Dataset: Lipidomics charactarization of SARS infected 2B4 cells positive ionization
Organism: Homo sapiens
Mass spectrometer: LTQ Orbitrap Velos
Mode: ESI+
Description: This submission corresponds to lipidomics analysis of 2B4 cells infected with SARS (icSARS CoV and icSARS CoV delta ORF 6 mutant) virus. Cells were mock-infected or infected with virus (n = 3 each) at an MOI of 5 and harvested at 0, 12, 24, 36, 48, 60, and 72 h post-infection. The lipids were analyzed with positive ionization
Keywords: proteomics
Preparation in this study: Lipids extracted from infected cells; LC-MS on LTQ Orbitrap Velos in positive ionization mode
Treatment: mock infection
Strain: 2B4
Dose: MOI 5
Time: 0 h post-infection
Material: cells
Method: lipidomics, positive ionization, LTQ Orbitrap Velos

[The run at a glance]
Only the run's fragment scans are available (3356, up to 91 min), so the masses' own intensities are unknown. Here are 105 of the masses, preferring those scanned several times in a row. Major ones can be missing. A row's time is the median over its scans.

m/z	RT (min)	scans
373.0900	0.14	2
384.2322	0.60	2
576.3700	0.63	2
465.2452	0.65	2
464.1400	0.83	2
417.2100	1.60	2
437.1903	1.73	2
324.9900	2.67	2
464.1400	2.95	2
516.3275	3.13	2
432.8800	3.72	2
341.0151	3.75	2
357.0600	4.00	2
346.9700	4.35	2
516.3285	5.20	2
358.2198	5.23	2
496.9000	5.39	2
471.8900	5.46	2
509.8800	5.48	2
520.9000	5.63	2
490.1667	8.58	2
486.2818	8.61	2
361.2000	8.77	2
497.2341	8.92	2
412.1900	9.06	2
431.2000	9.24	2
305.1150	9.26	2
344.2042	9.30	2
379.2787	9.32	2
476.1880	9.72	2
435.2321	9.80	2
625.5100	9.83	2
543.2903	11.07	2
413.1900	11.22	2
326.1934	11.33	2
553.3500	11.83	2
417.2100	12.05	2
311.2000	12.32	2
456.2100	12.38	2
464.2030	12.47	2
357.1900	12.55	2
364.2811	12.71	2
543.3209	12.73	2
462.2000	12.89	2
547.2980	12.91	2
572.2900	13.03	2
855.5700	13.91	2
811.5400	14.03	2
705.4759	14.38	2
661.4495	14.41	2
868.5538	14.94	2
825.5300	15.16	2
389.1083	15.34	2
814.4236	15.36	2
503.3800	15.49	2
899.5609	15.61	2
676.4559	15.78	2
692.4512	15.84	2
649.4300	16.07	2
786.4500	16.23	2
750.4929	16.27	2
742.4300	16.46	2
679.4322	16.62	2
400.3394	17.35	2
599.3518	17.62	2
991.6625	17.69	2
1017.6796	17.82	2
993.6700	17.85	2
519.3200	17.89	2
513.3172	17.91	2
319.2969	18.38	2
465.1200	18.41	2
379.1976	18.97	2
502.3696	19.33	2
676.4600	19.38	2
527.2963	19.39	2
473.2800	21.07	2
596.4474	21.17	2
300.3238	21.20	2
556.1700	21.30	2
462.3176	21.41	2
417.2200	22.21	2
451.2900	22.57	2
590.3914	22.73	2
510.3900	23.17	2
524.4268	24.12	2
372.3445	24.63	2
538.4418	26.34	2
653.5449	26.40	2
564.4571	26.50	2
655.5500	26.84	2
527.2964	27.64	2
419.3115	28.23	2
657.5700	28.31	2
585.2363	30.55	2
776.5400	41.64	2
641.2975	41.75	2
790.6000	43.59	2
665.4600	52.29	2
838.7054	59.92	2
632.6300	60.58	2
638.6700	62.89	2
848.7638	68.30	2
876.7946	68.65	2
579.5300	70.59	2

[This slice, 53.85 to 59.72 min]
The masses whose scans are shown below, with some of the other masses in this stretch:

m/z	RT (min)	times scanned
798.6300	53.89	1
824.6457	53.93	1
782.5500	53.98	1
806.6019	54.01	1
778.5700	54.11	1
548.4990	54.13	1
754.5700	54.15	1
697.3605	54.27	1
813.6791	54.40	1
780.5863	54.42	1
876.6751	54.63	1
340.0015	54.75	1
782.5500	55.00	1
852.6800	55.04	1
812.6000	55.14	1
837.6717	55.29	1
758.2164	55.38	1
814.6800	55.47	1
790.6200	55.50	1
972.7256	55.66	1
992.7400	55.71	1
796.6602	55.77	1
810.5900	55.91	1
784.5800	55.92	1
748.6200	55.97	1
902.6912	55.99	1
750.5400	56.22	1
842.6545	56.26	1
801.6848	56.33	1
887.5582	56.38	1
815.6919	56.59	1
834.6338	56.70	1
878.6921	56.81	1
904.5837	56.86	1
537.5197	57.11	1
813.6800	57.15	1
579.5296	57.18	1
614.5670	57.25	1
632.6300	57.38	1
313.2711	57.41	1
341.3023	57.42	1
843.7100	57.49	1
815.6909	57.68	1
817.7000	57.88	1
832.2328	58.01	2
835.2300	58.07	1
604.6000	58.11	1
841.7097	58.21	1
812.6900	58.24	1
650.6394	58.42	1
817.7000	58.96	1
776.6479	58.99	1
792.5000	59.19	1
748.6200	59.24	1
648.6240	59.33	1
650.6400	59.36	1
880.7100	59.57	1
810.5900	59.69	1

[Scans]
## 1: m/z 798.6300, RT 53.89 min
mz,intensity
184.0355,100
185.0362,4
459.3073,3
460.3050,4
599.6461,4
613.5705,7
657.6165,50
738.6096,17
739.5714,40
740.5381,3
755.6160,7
Tentative composition C46H89NO7P+.

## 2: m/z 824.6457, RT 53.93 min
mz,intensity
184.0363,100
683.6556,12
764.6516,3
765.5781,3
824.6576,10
Likely formula C48H90NO7P ([M+H]+, ion C48H91NO7P+). Estimated probability 0.83. Likely class: Glycerophospholipids. This scan alone may not settle the call.

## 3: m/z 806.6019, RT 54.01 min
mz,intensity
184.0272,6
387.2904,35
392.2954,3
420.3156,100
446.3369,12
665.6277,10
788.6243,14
Tentative composition C47H85NO7P+. This scan alone may not settle the call.

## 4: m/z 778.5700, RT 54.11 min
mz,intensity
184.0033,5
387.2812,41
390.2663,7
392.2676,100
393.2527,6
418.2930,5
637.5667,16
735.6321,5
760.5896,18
Tentative composition C45H81NO7P+. Estimated probability 0.79.

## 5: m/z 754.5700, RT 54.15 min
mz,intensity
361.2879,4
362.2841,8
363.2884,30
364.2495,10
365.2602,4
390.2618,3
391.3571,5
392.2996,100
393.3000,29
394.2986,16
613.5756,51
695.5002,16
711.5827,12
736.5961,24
Tentative composition C43H81NO7P+.

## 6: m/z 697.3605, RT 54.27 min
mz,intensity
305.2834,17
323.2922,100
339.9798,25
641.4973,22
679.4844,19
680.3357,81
Ranked ion formulas (unconfirmed): C39H51F2N2O7+ 0.17. Precursor loses NH3 to 680.3357.

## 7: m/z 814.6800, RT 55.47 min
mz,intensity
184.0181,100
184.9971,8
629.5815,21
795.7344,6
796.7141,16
Tentative composition C47H94N2O6P+. The selected precursor is its M+1 isotope peak.

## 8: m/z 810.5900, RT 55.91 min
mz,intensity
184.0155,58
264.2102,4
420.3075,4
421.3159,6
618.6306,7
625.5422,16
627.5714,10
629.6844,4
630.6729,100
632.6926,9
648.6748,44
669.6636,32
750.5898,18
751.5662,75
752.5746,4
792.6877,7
Tentative composition C46H85NO8P+. This scan alone may not settle the call.

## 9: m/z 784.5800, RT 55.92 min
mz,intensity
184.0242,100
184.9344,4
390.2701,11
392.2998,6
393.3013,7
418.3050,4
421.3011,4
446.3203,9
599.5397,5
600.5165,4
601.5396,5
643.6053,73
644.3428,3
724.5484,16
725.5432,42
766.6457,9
Tentative composition C44H83NO8P+. This scan alone may not settle the call.

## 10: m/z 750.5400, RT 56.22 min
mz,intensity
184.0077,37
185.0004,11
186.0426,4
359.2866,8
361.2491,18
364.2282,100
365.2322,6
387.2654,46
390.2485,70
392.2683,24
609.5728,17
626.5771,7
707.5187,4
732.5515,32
Tentative composition C43H77NO7P+. Estimated probability 0.84. Likely class: Glycerophospholipids. This scan alone may not settle the call.

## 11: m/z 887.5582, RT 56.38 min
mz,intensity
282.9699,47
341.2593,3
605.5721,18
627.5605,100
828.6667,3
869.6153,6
Likely formula C47H83O13P ([M+H]+, ion C47H84O13P+). This scan alone may not settle the call. Estimated probability 0.73.

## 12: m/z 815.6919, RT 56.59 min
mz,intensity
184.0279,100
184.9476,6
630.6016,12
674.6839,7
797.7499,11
Tentative composition C47H96N2O6P+. This scan alone may not settle the call. Estimated probability 0.74.

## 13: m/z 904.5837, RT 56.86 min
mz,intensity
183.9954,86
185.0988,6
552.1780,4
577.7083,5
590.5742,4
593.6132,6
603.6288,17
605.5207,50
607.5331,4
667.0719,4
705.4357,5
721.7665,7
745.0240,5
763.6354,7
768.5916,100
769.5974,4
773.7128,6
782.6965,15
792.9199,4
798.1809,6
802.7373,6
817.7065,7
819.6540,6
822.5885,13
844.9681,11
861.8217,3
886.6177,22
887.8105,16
Tentative composition C47H87NO13P+. Estimated probability 0.80. Likely class: Glycerophospholipids.

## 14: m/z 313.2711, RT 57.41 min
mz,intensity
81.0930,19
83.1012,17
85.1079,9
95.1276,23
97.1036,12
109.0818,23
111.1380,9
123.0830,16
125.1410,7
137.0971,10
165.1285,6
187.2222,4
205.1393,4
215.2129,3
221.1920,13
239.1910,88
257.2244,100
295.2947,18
Tentative composition C19H37O3+. Some main peaks are unassigned, so the spectrum may be mixed.

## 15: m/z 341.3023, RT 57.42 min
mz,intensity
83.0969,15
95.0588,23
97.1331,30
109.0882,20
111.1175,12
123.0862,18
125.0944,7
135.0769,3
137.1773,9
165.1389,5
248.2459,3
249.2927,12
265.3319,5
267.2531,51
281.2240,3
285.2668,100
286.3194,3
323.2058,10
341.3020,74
Composition C21H41O3+; not identified further. This scan alone may not settle the call. Some main peaks are unassigned, so the spectrum may be mixed.

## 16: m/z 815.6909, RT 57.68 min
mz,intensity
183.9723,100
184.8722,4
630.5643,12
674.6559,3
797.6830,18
Tentative composition C47H96N2O6P+. This scan alone may not settle the call. Some main peaks are unassigned, so the spectrum may be mixed.

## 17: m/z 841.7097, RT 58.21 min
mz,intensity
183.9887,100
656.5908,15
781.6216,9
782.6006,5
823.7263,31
Tentative composition C49H98N2O6P+. This scan alone may not settle the call.

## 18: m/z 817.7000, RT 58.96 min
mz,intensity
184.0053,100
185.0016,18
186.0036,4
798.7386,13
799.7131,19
Tentative composition C47H96N2O6P+. The selected precursor is its M+2 isotope peak.

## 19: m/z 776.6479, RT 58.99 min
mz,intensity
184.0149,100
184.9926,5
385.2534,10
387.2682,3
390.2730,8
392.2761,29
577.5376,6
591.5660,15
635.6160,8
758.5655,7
Tentative composition C44H91NO7P+. Estimated probability 0.53.

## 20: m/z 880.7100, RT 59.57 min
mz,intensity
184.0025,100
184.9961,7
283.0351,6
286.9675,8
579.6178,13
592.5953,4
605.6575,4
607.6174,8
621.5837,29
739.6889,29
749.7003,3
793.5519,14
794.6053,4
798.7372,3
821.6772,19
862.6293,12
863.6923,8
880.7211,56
Tentatively the lipid PC O-44:4 (C52H98NO7P, [M+H]+). This scan alone may not settle the call. Estimated probability 0.65.

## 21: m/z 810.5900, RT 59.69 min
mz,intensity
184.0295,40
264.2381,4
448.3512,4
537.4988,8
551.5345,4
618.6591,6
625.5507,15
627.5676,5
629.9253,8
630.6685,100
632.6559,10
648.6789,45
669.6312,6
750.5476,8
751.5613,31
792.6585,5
Tentative composition C46H85NO8P+. This scan alone may not settle the call. Some main peaks are unassigned, so the spectrum may be mixed.

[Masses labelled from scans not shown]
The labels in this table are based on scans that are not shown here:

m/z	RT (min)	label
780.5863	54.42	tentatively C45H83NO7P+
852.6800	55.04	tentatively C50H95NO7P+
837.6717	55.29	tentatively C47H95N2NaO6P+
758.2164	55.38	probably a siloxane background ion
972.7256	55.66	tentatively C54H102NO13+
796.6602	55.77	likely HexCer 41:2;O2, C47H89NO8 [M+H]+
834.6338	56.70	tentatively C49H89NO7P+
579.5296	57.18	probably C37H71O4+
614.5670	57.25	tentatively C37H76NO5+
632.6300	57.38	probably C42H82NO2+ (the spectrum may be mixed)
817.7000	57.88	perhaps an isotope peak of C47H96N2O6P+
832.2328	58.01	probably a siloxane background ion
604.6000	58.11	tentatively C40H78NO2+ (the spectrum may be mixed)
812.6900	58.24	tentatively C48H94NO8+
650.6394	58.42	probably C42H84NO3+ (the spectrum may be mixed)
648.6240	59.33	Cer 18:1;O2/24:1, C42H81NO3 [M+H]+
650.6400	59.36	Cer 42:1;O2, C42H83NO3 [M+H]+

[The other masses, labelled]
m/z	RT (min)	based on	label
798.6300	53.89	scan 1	tentatively C46H89NO7P+
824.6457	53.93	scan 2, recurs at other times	probably C48H90NO7P [M+H]+ (perhaps background, or a peak's tail)
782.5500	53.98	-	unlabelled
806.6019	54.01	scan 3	tentatively C47H85NO7P+
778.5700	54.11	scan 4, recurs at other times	tentatively C45H81NO7P+ (perhaps background, or a peak's tail)
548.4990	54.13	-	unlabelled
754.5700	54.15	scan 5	tentatively C43H81NO7P+
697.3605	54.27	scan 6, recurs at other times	unlabelled (perhaps background, or a peak's tail)
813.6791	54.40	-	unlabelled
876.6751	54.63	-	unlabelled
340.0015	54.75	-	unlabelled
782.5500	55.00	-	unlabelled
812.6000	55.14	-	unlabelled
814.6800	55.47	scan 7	perhaps an isotope peak of C47H94N2O6P+
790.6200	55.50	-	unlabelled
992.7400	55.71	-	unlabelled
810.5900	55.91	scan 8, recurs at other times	tentatively C46H85NO8P+ (perhaps background, or a peak's tail)
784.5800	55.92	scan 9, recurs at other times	tentatively C44H83NO8P+ (perhaps background, or a peak's tail)
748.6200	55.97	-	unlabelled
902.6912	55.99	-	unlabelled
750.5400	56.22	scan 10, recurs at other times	tentatively C43H77NO7P+ (perhaps background, or a peak's tail)
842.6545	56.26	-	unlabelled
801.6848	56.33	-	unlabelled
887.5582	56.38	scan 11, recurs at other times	probably C47H83O13P [M+H]+ (perhaps background, or a peak's tail)
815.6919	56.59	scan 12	tentatively C47H96N2O6P+
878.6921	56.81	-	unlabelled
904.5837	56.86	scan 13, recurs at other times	tentatively C47H87NO13P+ (perhaps background, or a peak's tail)
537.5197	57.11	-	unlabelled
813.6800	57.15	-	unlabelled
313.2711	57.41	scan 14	tentatively C19H37O3+ (the spectrum may be mixed)
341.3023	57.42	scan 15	probably C21H41O3+ (the spectrum may be mixed)
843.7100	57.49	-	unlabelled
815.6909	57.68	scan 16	tentatively C47H96N2O6P+ (the spectrum may be mixed)
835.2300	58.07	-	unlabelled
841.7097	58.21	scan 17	tentatively C49H98N2O6P+
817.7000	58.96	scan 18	perhaps an isotope peak of C47H96N2O6P+
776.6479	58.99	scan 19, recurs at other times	tentatively C44H91NO7P+ (perhaps background, or a peak's tail)
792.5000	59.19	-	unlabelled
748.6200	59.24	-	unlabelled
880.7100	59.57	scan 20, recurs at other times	tentatively PC O-44:4, C52H98NO7P [M+H]+ (perhaps background, or a peak's tail)
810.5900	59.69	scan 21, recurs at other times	tentatively C46H85NO8P+ (the spectrum may be mixed) (perhaps background, or a peak's tail)